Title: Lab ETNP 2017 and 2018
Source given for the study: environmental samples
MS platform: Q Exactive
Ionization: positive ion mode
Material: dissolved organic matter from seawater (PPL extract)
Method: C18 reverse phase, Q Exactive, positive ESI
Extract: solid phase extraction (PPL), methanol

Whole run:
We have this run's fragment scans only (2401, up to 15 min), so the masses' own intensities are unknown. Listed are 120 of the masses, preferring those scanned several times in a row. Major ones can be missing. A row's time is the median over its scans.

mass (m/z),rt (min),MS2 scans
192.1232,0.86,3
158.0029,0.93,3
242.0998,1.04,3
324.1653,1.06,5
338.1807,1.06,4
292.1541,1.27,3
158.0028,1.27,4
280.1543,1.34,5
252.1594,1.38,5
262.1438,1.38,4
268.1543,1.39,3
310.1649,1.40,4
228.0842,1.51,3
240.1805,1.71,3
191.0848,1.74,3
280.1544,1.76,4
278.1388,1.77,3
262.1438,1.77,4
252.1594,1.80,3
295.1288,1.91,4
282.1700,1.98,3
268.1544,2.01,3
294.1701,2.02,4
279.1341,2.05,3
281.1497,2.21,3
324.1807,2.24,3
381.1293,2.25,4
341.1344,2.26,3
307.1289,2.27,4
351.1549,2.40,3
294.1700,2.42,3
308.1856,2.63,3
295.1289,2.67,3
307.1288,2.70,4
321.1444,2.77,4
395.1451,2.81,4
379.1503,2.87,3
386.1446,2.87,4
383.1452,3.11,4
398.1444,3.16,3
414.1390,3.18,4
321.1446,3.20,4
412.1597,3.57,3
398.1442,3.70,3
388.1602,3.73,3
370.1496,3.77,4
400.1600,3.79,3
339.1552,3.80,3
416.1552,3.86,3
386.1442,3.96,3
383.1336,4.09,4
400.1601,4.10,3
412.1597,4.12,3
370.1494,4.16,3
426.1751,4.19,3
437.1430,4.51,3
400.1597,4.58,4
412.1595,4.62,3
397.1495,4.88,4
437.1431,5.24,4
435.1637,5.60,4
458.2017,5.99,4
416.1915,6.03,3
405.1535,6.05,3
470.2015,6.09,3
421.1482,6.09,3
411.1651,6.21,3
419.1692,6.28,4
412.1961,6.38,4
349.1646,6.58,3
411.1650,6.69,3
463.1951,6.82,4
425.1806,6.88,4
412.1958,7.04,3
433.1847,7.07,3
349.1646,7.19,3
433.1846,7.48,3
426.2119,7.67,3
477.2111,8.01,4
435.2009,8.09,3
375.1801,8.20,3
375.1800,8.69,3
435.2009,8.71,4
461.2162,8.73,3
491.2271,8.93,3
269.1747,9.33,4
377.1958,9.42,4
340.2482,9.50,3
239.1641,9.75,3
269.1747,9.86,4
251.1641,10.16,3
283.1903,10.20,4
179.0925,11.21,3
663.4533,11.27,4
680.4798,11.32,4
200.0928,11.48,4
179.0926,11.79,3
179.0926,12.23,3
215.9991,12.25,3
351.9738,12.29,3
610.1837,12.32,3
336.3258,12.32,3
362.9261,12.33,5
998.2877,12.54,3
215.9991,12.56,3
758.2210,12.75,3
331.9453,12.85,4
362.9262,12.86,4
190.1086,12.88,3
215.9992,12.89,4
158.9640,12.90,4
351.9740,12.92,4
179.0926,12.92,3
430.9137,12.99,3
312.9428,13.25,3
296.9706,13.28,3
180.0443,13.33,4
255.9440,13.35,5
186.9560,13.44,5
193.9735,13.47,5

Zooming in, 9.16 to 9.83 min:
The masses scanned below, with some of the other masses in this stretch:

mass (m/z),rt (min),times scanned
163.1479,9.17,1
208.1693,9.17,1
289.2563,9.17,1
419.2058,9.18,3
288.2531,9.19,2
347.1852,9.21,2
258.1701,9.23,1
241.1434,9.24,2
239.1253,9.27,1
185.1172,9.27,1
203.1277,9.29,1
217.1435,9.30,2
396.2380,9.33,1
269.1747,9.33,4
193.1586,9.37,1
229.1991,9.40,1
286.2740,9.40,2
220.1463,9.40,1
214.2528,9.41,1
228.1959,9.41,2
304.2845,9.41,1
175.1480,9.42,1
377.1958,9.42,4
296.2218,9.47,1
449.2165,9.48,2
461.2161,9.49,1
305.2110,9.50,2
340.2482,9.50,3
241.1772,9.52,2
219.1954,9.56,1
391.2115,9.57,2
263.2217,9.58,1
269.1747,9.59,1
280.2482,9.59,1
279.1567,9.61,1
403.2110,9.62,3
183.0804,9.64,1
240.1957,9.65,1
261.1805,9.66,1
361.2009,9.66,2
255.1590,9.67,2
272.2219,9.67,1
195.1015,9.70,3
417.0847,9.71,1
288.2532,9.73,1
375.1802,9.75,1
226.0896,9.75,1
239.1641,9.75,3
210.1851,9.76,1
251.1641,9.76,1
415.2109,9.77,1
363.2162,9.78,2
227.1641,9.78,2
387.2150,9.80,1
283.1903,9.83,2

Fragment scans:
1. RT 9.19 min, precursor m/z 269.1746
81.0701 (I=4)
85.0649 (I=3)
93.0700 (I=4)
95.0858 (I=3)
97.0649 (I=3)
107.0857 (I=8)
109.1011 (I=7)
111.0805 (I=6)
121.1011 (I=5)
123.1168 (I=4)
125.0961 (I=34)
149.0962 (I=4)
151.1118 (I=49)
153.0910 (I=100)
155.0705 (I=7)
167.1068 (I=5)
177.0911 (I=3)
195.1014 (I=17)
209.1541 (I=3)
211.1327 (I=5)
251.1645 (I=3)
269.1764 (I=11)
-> Ion formula C15H25O4+; adduct and structure open. Estimated probability 1.00.
Annotated peaks:
  269.1764 = precursor
  211.1327 = C12H19O3+ (C3H6O lost)
  195.1014 = C11H15O3+ (C4H10O lost)
  167.1068 = C10H15O2+ (C5H10O2 lost)
  155.0705 = C8H11O3+ (C7H14O lost)
  153.0910 = C9H13O2+ (C6H12O2 lost)
  151.1118 = C10H15O+ (C5H10O3 lost)
  149.0962 = C10H13O+ (C5H12O3 lost)
  125.0961 = C8H13O+ (C7H12O3 lost)
  123.1168 = C9H15+ (C6H10O4 lost)
  121.1011 = C9H13+ (C6H12O4 lost)
  111.0805 = C7H11O+ (C8H14O3 lost)
  109.1011 = C8H13+ (C7H12O4 lost)
  107.0857 = C8H11+ (C7H14O4 lost)

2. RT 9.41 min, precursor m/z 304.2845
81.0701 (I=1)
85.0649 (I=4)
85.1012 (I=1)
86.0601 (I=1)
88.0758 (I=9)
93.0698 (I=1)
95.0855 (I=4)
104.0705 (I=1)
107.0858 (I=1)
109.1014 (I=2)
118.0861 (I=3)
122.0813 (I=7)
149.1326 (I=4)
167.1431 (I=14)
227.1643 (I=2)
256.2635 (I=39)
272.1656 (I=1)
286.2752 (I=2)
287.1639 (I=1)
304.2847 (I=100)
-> Ion formula C17H38NO3+; adduct and structure open. Estimated probability 1.00.
Annotated peaks:
  304.2847 = precursor
  256.2635 = C16H34NO+ (CH4O2 lost)
  167.1431 = C11H19O+
  149.1326 = C11H17+
  122.0813 = C4H12NO3+ (C13H26 lost)
  118.0861 = C5H12NO2+ (C12H26O lost)
  109.1014 = C8H13+
  95.0855 = C7H11+
  88.0758 = C4H10NO+
  85.0649 = C5H9O+

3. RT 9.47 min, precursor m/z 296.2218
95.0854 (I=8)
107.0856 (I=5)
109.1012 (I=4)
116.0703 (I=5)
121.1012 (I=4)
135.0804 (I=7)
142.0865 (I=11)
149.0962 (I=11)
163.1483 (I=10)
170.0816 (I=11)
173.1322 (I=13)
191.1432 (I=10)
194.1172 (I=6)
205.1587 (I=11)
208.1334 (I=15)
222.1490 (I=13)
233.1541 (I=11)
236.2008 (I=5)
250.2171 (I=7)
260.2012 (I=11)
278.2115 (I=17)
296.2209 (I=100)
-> Ion formula C17H30NO3+; adduct and structure open. Estimated probability 0.96.
Annotated peaks:
  296.2209 = precursor
  278.2115 = C17H28NO2+ (H2O lost)
  260.2012 = C17H26NO+ (2 H2O lost)
  250.2171 = C16H28NO+ (CH2O2 lost)
  236.2008 = C15H26NO+ (C2H4O2 lost)
  233.1541 = C15H21O2+
  222.1490 = C13H20NO2+ (C4H10O lost)
  208.1334 = C12H18NO2+ (C5H12O lost)
  205.1587 = C14H21O+ (C3H9NO2 lost)
  194.1172 = C11H16NO2+ (C6H14O lost)
  191.1432 = C13H19O+ (C4H11NO2 lost)
  170.0816 = C8H12NO3+ (C9H18 lost)
  163.1483 = C12H19+ (C5H11NO3 lost)
  149.0962 = C10H13O+ (C7H17NO2 lost)
  142.0865 = C7H12NO2+ (C10H18O lost)
  135.0804 = C9H11O+ (C8H19NO2 lost)
  121.1012 = C9H13+ (C8H17NO3 lost)
  116.0703 = C5H10NO2+ (C12H20O lost)
  109.1012 = C8H13+ (C9H17NO3 lost)
  107.0856 = C8H11+ (C9H19NO3 lost)
  95.0854 = C7H11+

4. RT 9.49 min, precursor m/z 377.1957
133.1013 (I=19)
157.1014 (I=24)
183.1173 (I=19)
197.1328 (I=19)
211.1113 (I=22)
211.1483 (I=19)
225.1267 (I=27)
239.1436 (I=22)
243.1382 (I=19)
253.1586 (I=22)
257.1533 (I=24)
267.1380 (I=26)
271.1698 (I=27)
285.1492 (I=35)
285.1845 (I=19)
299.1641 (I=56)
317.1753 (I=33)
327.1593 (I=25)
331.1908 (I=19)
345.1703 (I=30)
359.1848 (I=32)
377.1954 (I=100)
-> C21H29O6+; most likely C21H28O6 as [M+H]+. No structure assigned. Estimated probability 0.85.
Annotated peaks:
  377.1954 = precursor
  359.1848 = C21H27O5+ (H2O lost)
  345.1703 = C20H25O5+ (CH4O lost)
  331.1908 = C20H27O4+ (CH2O2 lost)
  327.1593 = C20H23O4+
  317.1753 = C19H25O4+ (C2H4O2 lost)
  299.1641 = C19H23O3+ (C2H6O3 lost)
  285.1845 = C19H25O2+ (C2H4O4 lost)
  285.1492 = C18H21O3+ (C3H8O3 lost)
  271.1698 = C18H23O2+ (C3H6O4 lost)
  267.1380 = C18H19O2+
  257.1533 = C17H21O2+ (C4H8O4 lost)
  253.1586 = C18H21O+ (C3H8O5 lost)
  243.1382 = C16H19O2+ (C5H10O4 lost)
  239.1436 = C17H19O+ (C4H10O5 lost)
  225.1267 = C16H17O+ (C5H12O5 lost)
  211.1483 = C16H19+ (C5H10O6 lost)
  211.1113 = C15H15O+ (C6H14O5 lost)
  197.1328 = C15H17+ (C6H12O6 lost)
  183.1173 = C14H15+ (C7H14O6 lost)
  157.1014 = C12H13+
  133.1013 = C10H13+

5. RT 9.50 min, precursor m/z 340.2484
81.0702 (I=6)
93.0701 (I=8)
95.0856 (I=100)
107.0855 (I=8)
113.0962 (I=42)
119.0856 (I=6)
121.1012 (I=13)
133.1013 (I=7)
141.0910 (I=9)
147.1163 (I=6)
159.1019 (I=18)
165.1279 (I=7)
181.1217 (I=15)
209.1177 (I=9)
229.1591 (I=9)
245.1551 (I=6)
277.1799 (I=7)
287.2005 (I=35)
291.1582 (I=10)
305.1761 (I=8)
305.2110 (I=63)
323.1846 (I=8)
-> C19H34NO4+; most likely C19H30O4 as [M+NH4]+. No structure assigned. Estimated probability 0.97.
Annotated peaks:
  305.2110 = C19H29O3+ (H2O + NH3 lost)
  287.2005 = C19H27O2+ (2 H2O + NH3 lost)
  277.1799 = C17H25O3+
  229.1591 = C16H21O+
  209.1177 = C12H17O3+ (C7H17NO lost)
  181.1217 = C11H17O2+ (C8H17NO2 lost)
  165.1279 = C11H17O+ (C8H17NO3 lost)
  159.1019 = C8H15O3+ (C11H19NO lost)
  147.1163 = C11H15+ (C8H19NO4 lost)
  141.0910 = C8H13O2+ (C11H21NO2 lost)
  133.1013 = C10H13+
  121.1012 = C9H13+
  119.0856 = C9H11+
  113.0962 = C7H13O+
  107.0855 = C8H11+
  95.0856 = C7H11+
  93.0701 = C7H9+
  81.0702 = C6H9+

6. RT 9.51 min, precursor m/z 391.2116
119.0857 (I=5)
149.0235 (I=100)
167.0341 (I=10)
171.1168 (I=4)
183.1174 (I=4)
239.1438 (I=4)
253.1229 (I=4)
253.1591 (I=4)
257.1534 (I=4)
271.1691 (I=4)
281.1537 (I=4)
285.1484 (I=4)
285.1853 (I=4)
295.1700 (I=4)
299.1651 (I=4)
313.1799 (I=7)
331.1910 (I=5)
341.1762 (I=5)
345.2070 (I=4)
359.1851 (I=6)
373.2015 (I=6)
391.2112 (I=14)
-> Ion formula C22H31O6+; adduct and structure open. Estimated probability 1.00.
Annotated peaks:
  391.2112 = precursor
  373.2015 = C22H29O5+ (H2O lost)
  359.1851 = C21H27O5+ (CH4O lost)
  345.2070 = C21H29O4+ (CH2O2 lost)
  331.1910 = C20H27O4+ (C2H4O2 lost)
  313.1799 = C20H25O3+ (C2H6O3 lost)
  299.1651 = C19H23O3+ (C3H8O3 lost)
  295.1700 = C20H23O2+
  285.1853 = C19H25O2+ (C3H6O4 lost)
  281.1537 = C19H21O2+
  257.1534 = C17H21O2+ (C5H10O4 lost)
  167.0341 = C8H7O4+
  149.0235 = C8H5O3+
  119.0857 = C9H11+

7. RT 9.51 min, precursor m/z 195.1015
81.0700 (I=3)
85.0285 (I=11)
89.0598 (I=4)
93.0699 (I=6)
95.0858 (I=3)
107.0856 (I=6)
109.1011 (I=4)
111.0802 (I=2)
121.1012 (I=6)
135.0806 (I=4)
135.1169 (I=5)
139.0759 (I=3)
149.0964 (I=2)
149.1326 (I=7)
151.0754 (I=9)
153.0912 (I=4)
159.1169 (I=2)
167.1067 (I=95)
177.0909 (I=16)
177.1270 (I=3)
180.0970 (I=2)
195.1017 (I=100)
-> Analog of Safranal (CC1=C(C=O)C(C)(C)CC=C1); mass difference +43.9898, +CO2. Likely C11H14O3, observed as [M+H]+. The link is tentative.
Annotated peaks:
  195.1017 = precursor
  177.0909 = C11H13O2+ (H2O lost)
  167.1067 = C10H15O2+ (CO lost)
  153.0912 = C9H13O2+ (C2H2O lost)
  151.0754 = C9H11O2+ (C2H4O lost)
  139.0759 = C8H11O2+ (C3H4O lost)
  121.1012 = C9H13+ (C2H2O3 lost)
  109.1011 = C8H13+ (C3H2O3 lost)
  107.0856 = C8H11+ (C3H4O3 lost)
  95.0858 = C7H11+ (C4H4O3 lost)
  93.0699 = C7H9+ (C4H6O3 lost)
  81.0700 = C6H9+ (C5H6O3 lost)

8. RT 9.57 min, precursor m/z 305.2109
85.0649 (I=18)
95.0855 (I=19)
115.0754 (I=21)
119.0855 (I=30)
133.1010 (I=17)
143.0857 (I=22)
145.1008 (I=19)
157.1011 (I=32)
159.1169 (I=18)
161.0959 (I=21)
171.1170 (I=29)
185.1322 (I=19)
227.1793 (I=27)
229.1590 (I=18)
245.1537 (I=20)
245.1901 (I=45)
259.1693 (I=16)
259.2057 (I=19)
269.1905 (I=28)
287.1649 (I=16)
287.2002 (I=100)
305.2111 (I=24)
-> Elutes with scan 5, and together they fit one molecule, C19H30O4, as [M+NH4]+ there and [M+H-H2O]+ here. So this ion is probably C19H29O3+.
Annotated peaks:
  305.2111 = precursor
  287.2002 = C19H27O2+ (H2O lost)
  269.1905 = C19H25O+ (2 H2O lost)
  259.2057 = C18H27O+ (CH2O2 lost)
  259.1693 = C17H23O2+ (C2H6O lost)
  245.1901 = C17H25O+ (C2H4O2 lost)
  245.1537 = C16H21O2+ (C3H8O lost)
  229.1590 = C16H21O+ (C3H8O2 lost)
  227.1793 = C17H23+ (C2H6O3 lost)
  185.1322 = C14H17+ (C5H12O3 lost)
  171.1170 = C13H15+ (C6H14O3 lost)
  161.0959 = C11H13O+ (C8H16O2 lost)
  159.1169 = C12H15+ (C7H14O3 lost)
  157.1011 = C12H13+ (C7H16O3 lost)
  145.1008 = C11H13+ (C8H16O3 lost)
  143.0857 = C11H11+ (C8H18O3 lost)
  133.1010 = C10H13+ (C9H16O3 lost)
  119.0855 = C9H11+ (C10H18O3 lost)
  95.0855 = C7H11+

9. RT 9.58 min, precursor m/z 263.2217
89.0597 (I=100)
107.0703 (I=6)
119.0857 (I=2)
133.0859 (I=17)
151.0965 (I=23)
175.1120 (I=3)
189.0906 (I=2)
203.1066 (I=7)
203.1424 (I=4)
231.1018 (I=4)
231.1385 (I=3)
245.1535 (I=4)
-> Tentatively 2-[2-(2-octoxyethoxy)ethoxy]ethanol, CCCCCCCCOCCOCCOCCO or a related isomer (C14H30O4, [M+H]+). Estimated probability 0.51. Class: Organooxygen compounds.
Structure candidates for C14H30O4 [M+H]+, most likely first:
  2-[2-(2-octoxyethoxy)ethoxy]ethanol, CCCCCCCCOCCOCCOCCO, p=0.20
  other, p=0.80
Annotated peaks:
  151.0965 = C6H15O4+ (C8H16 lost)
  107.0703 = C4H11O3+ (C10H20O lost)

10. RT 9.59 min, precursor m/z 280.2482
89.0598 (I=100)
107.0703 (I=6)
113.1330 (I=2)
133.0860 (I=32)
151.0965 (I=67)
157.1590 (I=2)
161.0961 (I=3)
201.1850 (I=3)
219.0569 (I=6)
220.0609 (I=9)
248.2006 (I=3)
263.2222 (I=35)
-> Appears at about the same time as scan 9, and together they fit one molecule, C14H30O4, as [M+H]+ there and [M+NH4]+ here. The ion is then C14H34NO4+.
Structure candidates for C14H30O4 [M+NH4]+, most likely first:
  2-[2-(2-octoxyethoxy)ethoxy]ethanol, CCCCCCCCOCCOCCOCCO, p=0.43
  other, p=0.57
Annotated peaks:
  263.2222 = C14H31O4+ (NH3 lost)
  151.0965 = C6H15O4+ (C8H19N lost)
  107.0703 = C4H11O3+ (C10H23NO lost)

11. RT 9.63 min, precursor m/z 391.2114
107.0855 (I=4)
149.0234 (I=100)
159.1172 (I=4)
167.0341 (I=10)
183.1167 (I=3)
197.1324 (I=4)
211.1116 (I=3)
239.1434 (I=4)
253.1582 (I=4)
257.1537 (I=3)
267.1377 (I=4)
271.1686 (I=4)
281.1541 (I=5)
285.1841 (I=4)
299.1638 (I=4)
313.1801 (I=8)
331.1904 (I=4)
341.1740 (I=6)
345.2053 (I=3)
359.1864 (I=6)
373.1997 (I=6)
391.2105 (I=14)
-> Ion formula C22H31O6+; adduct and structure open. Estimated probability 1.00.
Annotated peaks:
  391.2105 = precursor
  359.1864 = C21H27O5+ (CH4O lost)
  341.1740 = C21H25O4+
  313.1801 = C20H25O3+ (C2H6O3 lost)
  299.1638 = C19H23O3+ (C3H8O3 lost)
  281.1541 = C19H21O2+
  271.1686 = C18H23O2+ (C4H8O4 lost)
  253.1582 = C18H21O+ (C4H10O5 lost)
  167.0341 = C8H7O4+
  149.0234 = C8H5O3+

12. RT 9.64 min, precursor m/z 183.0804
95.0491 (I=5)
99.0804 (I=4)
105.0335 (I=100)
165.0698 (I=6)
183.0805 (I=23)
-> Ion formula C13H11O+; adduct and structure open. Estimated probability 1.00. Class: Benzene and substituted derivatives.
Annotated peaks:
  183.0805 = precursor
  165.0698 = C13H9+ (H2O lost)
  105.0335 = C7H5O+ (C6H6 lost)
  95.0491 = C6H7O+ (C7H4 lost)

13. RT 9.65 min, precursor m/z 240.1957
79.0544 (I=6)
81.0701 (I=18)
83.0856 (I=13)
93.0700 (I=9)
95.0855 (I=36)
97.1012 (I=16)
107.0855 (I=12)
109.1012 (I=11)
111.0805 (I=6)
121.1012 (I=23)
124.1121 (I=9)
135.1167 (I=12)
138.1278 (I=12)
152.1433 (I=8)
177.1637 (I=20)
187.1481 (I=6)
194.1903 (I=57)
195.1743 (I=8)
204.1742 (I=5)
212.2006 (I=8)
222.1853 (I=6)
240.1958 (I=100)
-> Ion formula C14H26NO2+; adduct and structure open. Estimated probability 1.00.
Annotated peaks:
  240.1958 = precursor
  222.1853 = C14H24NO+ (H2O lost)
  212.2006 = C13H26NO+ (CO lost)
  204.1742 = C14H22N+ (2 H2O lost)
  195.1743 = C13H23O+ (CH3NO lost)
  194.1903 = C13H24N+ (CH2O2 lost)
  187.1481 = C14H19+ (2 H2O + NH3 lost)
  177.1637 = C13H21+ (CH5NO2 lost)
  152.1433 = C10H18N+ (C4H8O2 lost)
  138.1278 = C9H16N+ (C5H10O2 lost)
  135.1167 = C10H15+ (C4H11NO2 lost)
  124.1121 = C8H14N+ (C6H12O2 lost)
  121.1012 = C9H13+ (C5H13NO2 lost)
  111.0805 = C7H11O+ (C7H15NO lost)
  109.1012 = C8H13+ (C6H13NO2 lost)
  107.0855 = C8H11+ (C6H15NO2 lost)
  97.1012 = C7H13+ (C7H13NO2 lost)
  95.0855 = C7H11+ (C7H15NO2 lost)
  93.0700 = C7H9+ (C7H17NO2 lost)
  83.0856 = C6H11+ (C8H15NO2 lost)
  81.0701 = C6H9+ (C8H17NO2 lost)
  79.0544 = C6H7+ (C8H19NO2 lost)

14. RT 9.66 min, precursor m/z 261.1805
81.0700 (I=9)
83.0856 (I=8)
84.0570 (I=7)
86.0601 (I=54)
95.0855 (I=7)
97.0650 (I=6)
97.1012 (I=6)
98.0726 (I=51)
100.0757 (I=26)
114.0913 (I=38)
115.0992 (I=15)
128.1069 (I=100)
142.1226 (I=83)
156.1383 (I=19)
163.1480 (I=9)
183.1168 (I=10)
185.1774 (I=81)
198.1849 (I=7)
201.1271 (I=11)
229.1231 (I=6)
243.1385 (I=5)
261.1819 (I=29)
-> C12H25N2O4+; most likely C12H24N2O4 as [M+H]+. No structure assigned. Estimated probability 0.91.
Annotated peaks:
  261.1819 = precursor
  156.1383 = C9H18NO+ (C3H7NO3 lost)
  142.1226 = C8H16NO+ (C4H9NO3 lost)
  128.1069 = C7H14NO+ (C5H11NO3 lost)
  114.0913 = C6H12NO+ (C6H13NO3 lost)
  100.0757 = C5H10NO+ (C7H15NO3 lost)
  97.1012 = C7H13+ (C5H12N2O4 lost)
  97.0650 = C6H9O+ (C6H16N2O3 lost)
  95.0855 = C7H11+ (C5H14N2O4 lost)
  86.0601 = C4H8NO+ (C8H17NO3 lost)
  83.0856 = C6H11+ (C6H14N2O4 lost)
  81.0700 = C6H9+ (C6H16N2O4 lost)

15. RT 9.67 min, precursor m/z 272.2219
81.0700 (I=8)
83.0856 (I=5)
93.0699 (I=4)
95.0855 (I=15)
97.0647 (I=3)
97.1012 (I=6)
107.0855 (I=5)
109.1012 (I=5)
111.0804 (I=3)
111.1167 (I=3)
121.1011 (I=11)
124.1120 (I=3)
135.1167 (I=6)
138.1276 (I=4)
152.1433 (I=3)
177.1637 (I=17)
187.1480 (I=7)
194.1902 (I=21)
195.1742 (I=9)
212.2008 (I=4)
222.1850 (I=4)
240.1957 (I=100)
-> Ion formula C15H30NO3+; adduct and structure open. Estimated probability 1.00.
Annotated peaks:
  240.1957 = C14H26NO2+ (CH4O lost)
  222.1850 = C14H24NO+
  195.1742 = C13H23O+ (C2H7NO2 lost)
  194.1902 = C13H24N+ (C2H6O3 lost)
  187.1480 = C14H19+
  177.1637 = C13H21+
  138.1276 = C9H16N+ (C6H14O3 lost)
  135.1167 = C10H15+
  121.1011 = C9H13+
  109.1012 = C8H13+ (C7H17NO3 lost)
  107.0855 = C8H11+
  97.1012 = C7H13+ (C8H17NO3 lost)
  95.0855 = C7H11+ (C8H19NO3 lost)
  83.0856 = C6H11+ (C9H19NO3 lost)
  81.0700 = C6H9+ (C9H21NO3 lost)

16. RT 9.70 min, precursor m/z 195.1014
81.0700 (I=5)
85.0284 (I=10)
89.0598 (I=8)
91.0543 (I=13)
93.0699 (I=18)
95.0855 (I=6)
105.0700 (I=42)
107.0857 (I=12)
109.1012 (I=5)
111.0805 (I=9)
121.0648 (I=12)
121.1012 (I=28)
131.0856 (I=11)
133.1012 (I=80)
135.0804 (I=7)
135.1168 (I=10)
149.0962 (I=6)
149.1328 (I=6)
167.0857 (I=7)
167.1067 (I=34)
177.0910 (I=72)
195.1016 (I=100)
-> Ion formula C11H15O3+; adduct and structure open. Estimated probability 0.99.
Annotated peaks:
  195.1016 = precursor
  177.0910 = C11H13O2+ (H2O lost)
  167.1067 = C10H15O2+ (CO lost)
  149.0962 = C10H13O+ (CH2O2 lost)
  135.0804 = C9H11O+ (C2H4O2 lost)
  133.1012 = C10H13+ (CH2O3 lost)
  131.0856 = C10H11+ (CH2O2 + H2O lost)
  121.1012 = C9H13+ (C2H2O3 lost)
  121.0648 = C8H9O+ (C3H6O2 lost)
  111.0805 = C7H11O+ (C4H4O2 lost)
  109.1012 = C8H13+ (C3H2O3 lost)
  107.0857 = C8H11+ (C3H4O3 lost)
  105.0700 = C8H9+ (C3H6O3 lost)
  95.0855 = C7H11+ (C4H4O3 lost)
  93.0699 = C7H9+ (C4H6O3 lost)
  91.0543 = C7H7+ (C4H8O3 lost)
  85.0284 = C4H5O2+ (C7H10O lost)
  81.0700 = C6H9+ (C5H6O3 lost)

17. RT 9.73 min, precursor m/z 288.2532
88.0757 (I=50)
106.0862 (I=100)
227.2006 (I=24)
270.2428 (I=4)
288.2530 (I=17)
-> [M+H]+ of C16H33NO3: Lauryl diethanolamide, CCCCCCCCCCCC(=O)N(CCO)CCO, or an isomer much like it. Estimated probability 0.99. Class: Fatty Acyls.
Structure candidates for C16H33NO3 [M+H]+, most likely first:
  Lauryl diethanolamide, CCCCCCCCCCCC(=O)N(CCO)CCO, p=0.16
  other, p=0.84
Annotated peaks:
  288.2530 = precursor
  270.2428 = C16H32NO2+ (H2O lost)
  227.2006 = C14H27O2+ (C2H7NO lost)
  106.0862 = C4H12NO2+ (C12H22O lost)
  88.0757 = C4H10NO+

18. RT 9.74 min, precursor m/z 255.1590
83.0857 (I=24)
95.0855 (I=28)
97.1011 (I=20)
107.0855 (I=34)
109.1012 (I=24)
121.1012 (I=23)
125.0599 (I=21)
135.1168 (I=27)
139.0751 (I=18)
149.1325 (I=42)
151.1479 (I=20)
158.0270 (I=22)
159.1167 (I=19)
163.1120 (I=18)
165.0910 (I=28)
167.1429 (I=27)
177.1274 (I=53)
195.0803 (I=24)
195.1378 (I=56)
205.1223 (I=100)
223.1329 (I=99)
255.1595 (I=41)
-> C14H23O4+; most likely C14H22O4 as [M+H]+. No structure assigned. Estimated probability 0.95.
Annotated peaks:
  255.1595 = precursor
  223.1329 = C13H19O3+ (CH4O lost)
  205.1223 = C13H17O2+
  195.1378 = C12H19O2+ (C2H4O2 lost)
  177.1274 = C12H17O+ (C2H6O3 lost)
  167.1429 = C11H19O+ (C3H4O3 lost)
  165.0910 = C10H13O2+ (C4H10O2 lost)
  163.1120 = C11H15O+ (C3H8O3 lost)
  159.1167 = C12H15+
  151.1479 = C11H19+ (C3H4O4 lost)
  149.1325 = C11H17+ (C3H6O4 lost)
  139.0751 = C8H11O2+ (C6H12O2 lost)
  135.1168 = C10H15+ (C4H8O4 lost)
  125.0599 = C7H9O2+ (C7H14O2 lost)
  121.1012 = C9H13+ (C5H10O4 lost)
  109.1012 = C8H13+ (C6H10O4 lost)
  107.0855 = C8H11+ (C6H12O4 lost)
  97.1011 = C7H13+ (C7H10O4 lost)
  95.0855 = C7H11+ (C7H12O4 lost)
  83.0857 = C6H11+ (C8H12O4 lost)

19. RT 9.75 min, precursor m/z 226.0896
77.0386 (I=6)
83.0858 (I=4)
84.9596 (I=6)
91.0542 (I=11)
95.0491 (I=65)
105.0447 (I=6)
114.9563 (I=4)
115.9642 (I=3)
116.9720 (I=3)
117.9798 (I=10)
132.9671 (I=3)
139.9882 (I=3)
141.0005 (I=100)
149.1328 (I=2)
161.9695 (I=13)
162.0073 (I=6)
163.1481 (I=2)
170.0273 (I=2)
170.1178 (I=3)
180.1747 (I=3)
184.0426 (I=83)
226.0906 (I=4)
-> C11H16NO2S+; most likely C11H15NO2S as [M+H]+. No structure assigned. Estimated probability 0.91. Class: Benzene and substituted derivatives.
Structure candidates for C11H15NO2S [M+H]+, most likely first:
  N-pent-4-en-2-ylbenzenesulfonamide, C=CCC(C)NS(=O)(=O)c1ccccc1, p=0.16
  other, p=0.84
Annotated peaks:
  226.0906 = precursor
  184.0426 = C8H10NO2S+ (C3H6 lost)
  141.0005 = C6H5O2S+ (C5H11N lost)
  95.0491 = C6H7O+ (C5H9NOS lost)
  91.0542 = C7H7+ (C4H9NO2S lost)
  77.0386 = C6H5+ (C5H11NO2S lost)

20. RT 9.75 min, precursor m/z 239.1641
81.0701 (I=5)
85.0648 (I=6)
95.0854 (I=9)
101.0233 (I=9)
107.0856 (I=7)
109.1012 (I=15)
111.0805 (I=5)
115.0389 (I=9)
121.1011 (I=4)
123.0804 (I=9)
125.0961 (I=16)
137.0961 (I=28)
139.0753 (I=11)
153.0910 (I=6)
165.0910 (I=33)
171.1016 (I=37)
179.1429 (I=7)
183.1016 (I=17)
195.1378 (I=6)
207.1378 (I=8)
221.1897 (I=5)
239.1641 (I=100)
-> Ion formula C14H23O3+; adduct and structure open. Estimated probability 0.99.
Annotated peaks:
  239.1641 = precursor
  207.1378 = C13H19O2+ (CH4O lost)
  195.1378 = C12H19O2+ (C2H4O lost)
  183.1016 = C10H15O3+ (C4H8 lost)
  179.1429 = C12H19O+ (C2H4O2 lost)
  171.1016 = C9H15O3+ (C5H8 lost)
  165.0910 = C10H13O2+ (C4H10O lost)
  153.0910 = C9H13O2+ (C5H10O lost)
  139.0753 = C8H11O2+ (C6H12O lost)
  137.0961 = C9H13O+ (C5H10O2 lost)
  125.0961 = C8H13O+ (C6H10O2 lost)
  123.0804 = C8H11O+ (C6H12O2 lost)
  121.1011 = C9H13+ (C5H10O3 lost)
  115.0389 = C5H7O3+ (C9H16 lost)
  111.0805 = C7H11O+ (C7H12O2 lost)
  109.1012 = C8H13+ (C6H10O3 lost)
  107.0856 = C8H11+ (C6H12O3 lost)
  101.0233 = C4H5O3+ (C10H18 lost)
  95.0854 = C7H11+ (C7H12O3 lost)
  85.0648 = C5H9O+ (C9H14O2 lost)
  81.0701 = C6H9+ (C8H14O3 lost)

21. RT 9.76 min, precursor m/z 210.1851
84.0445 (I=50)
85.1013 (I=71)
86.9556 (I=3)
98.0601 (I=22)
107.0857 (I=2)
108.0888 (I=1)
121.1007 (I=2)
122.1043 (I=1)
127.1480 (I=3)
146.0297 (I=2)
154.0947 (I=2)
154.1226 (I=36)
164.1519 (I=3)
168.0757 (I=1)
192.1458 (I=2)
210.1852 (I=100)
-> C13H24NO+; most likely C13H23NO as [M+H]+. No structure assigned. Estimated probability 0.92.
Annotated peaks:
  210.1852 = precursor
  154.1226 = C9H16NO+ (C4H8 lost)
  98.0601 = C5H8NO+ (C8H16 lost)
  85.1013 = C6H13+ (C7H11NO lost)
  84.0445 = C4H6NO+ (C9H18 lost)

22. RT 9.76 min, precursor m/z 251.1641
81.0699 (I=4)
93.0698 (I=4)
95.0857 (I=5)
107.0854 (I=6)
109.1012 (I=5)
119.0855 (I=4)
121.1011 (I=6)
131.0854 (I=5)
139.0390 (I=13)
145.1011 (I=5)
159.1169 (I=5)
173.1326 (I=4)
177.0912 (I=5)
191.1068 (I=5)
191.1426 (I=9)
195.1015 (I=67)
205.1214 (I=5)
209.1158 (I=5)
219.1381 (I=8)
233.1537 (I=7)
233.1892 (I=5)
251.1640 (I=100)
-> Ion formula C15H23O3+; adduct and structure open. Estimated probability 1.00.
Annotated peaks:
  251.1640 = precursor
  233.1537 = C15H21O2+ (H2O lost)
  219.1381 = C14H19O2+ (CH4O lost)
  205.1214 = C13H17O2+ (C2H6O lost)
  195.1015 = C11H15O3+ (C4H8 lost)
  191.1426 = C13H19O+ (C2H4O2 lost)
  191.1068 = C12H15O2+ (C3H8O lost)
  177.0912 = C11H13O2+ (C4H10O lost)
  173.1326 = C13H17+ (C2H6O3 lost)
  159.1169 = C12H15+ (C3H8O3 lost)
  145.1011 = C11H13+ (C4H10O3 lost)
  139.0390 = C7H7O3+ (C8H16 lost)
  131.0854 = C10H11+ (C5H12O3 lost)
  121.1011 = C9H13+ (C6H10O3 lost)
  119.0855 = C9H11+ (C6H12O3 lost)
  109.1012 = C8H13+ (C7H10O3 lost)
  107.0854 = C8H11+ (C7H12O3 lost)
  95.0857 = C7H11+ (C8H12O3 lost)
  93.0698 = C7H9+ (C8H14O3 lost)
  81.0699 = C6H9+ (C9H14O3 lost)

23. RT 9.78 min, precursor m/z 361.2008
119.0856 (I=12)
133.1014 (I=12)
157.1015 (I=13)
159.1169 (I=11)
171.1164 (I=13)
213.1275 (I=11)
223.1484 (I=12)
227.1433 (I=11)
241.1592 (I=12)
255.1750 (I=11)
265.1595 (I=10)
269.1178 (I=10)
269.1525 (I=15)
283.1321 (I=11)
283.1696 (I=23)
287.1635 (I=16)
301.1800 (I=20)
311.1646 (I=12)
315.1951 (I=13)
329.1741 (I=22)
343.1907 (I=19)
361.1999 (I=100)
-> Ion formula C21H29O5+; adduct and structure open. Estimated probability 0.99.
Annotated peaks:
  361.1999 = precursor
  343.1907 = C21H27O4+ (H2O lost)
  329.1741 = C20H25O4+ (CH4O lost)
  315.1951 = C20H27O3+ (CH2O2 lost)
  311.1646 = C20H23O3+
  301.1800 = C19H25O3+ (C2H4O2 lost)
  287.1635 = C18H23O3+ (C3H6O2 lost)
  283.1696 = C19H23O2+ (C2H6O3 lost)
  283.1321 = C18H19O3+
  265.1595 = C19H21O+
  255.1750 = C18H23O+ (C3H6O4 lost)
  241.1592 = C17H21O+ (C4H8O4 lost)
  227.1433 = C16H19O+ (C5H10O4 lost)
  223.1484 = C17H19+ (C4H10O5 lost)
  213.1275 = C15H17O+ (C6H12O4 lost)
  171.1164 = C13H15+ (C8H14O5 lost)
  159.1169 = C12H15+
  157.1015 = C12H13+
  133.1014 = C10H13+
  119.0856 = C9H11+

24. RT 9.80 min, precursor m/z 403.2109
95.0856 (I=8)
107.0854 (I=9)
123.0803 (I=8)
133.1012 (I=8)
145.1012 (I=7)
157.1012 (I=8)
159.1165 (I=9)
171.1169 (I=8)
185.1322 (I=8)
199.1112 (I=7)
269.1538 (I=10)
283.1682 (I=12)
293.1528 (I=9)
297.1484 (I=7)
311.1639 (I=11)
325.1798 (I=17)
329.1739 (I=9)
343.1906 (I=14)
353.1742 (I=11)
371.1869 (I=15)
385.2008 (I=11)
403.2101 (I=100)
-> Ion formula C23H31O6+; adduct and structure open. Estimated probability 1.00.
Annotated peaks:
  403.2101 = precursor
  385.2008 = C23H29O5+ (H2O lost)
  353.1742 = C22H25O4+
  343.1906 = C21H27O4+ (C2H4O2 lost)
  329.1739 = C20H25O4+ (C3H6O2 lost)
  325.1798 = C21H25O3+ (C2H6O3 lost)
  311.1639 = C20H23O3+ (C3H8O3 lost)
  297.1484 = C19H21O3+ (C4H10O3 lost)
  293.1528 = C20H21O2+
  269.1538 = C18H21O2+ (C5H10O4 lost)
  199.1112 = C14H15O+
  185.1322 = C14H17+
  171.1169 = C13H15+
  159.1165 = C12H15+
  157.1012 = C12H13+
  145.1012 = C11H13+
  133.1012 = C10H13+
  123.0803 = C8H11O+
  107.0854 = C8H11+
  95.0856 = C7H11+

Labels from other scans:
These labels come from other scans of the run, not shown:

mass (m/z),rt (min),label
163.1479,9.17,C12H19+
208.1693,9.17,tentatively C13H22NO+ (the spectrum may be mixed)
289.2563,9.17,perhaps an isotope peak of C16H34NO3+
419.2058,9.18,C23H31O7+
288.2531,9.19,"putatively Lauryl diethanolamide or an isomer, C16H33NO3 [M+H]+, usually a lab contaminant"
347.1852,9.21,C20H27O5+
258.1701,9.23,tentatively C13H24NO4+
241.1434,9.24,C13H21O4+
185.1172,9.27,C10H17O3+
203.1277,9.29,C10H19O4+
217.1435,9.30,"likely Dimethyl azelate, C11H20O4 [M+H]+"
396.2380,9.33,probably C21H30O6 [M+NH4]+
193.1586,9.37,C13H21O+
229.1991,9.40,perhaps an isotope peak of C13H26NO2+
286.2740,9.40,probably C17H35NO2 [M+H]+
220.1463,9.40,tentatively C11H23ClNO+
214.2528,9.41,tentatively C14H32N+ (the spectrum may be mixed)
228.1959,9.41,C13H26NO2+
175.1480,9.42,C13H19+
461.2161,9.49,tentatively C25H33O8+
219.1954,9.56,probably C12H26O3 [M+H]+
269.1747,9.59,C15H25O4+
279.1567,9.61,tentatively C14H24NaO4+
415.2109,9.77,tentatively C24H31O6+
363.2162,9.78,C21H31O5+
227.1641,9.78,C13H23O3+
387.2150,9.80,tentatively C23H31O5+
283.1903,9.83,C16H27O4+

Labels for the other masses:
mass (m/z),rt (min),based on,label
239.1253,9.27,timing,probably [M+Na]+ of the molecule that gives 217.1435 (likely Dimethyl azelate)
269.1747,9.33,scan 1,C15H25O4+
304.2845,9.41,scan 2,C17H38NO3+
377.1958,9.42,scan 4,probably C21H28O6 [M+H]+
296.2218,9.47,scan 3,C17H30NO3+
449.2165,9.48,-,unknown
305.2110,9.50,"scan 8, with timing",probably [M+H-H2O]+ of the molecule that gives 340.2482 (C19H30O4)
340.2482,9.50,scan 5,probably C19H30O4 [M+NH4]+
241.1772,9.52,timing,probably [M+Na]+ of the molecule that gives 219.1954 (C12H26O3)
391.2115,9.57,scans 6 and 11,C22H31O6+
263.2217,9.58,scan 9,"tentatively 2-[2-(2-octoxyethoxy)ethoxy]ethanol or an isomer, C14H30O4 [M+H]+, usually a lab contaminant"
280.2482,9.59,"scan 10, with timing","probably [M+NH4]+ of the molecule that gives 263.2217 (tentatively 2-[2-(2-octoxyethoxy)ethoxy]ethanol or an isomer), usually a lab contaminant"
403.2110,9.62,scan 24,C23H31O6+
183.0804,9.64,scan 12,C13H11O+
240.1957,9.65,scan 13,C14H26NO2+
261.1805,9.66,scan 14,probably C12H24N2O4 [M+H]+
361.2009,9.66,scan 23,C21H29O5+
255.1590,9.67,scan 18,probably C14H22O4 [M+H]+
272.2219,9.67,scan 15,C15H30NO3+
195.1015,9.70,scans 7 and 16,probably C11H14O3 [M+H]+
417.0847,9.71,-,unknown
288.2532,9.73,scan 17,"Lauryl diethanolamide or an isomer, C16H33NO3 [M+H]+, usually a lab contaminant"
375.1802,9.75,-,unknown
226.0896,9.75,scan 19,probably C11H15NO2S [M+H]+
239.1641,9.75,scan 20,C14H23O3+
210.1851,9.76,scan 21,probably C13H23NO [M+H]+
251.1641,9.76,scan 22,C15H23O3+

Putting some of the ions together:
- At 9.30 min, 2 masses probably come from one molecule, likely Dimethyl azelate (C11H20O4): 217.1435 [M+H]+ and 239.1253 [M+Na]+.
- At 9.50 min, 2 masses probably come from one molecule, C19H30O4: 340.2482 [M+NH4]+ and 305.2110 [M+H-H2O]+.
- At 9.56 min, 2 masses probably come from one molecule, C12H26O3: 219.1954 [M+H]+ and 241.1772 [M+Na]+.
- At 9.58 min, 2 masses probably come from one molecule, tentatively 2-[2-(2-octoxyethoxy)ethoxy]ethanol or an isomer (C14H30O4), usually a lab contaminant: 263.2217 [M+H]+ and 280.2482 [M+NH4]+.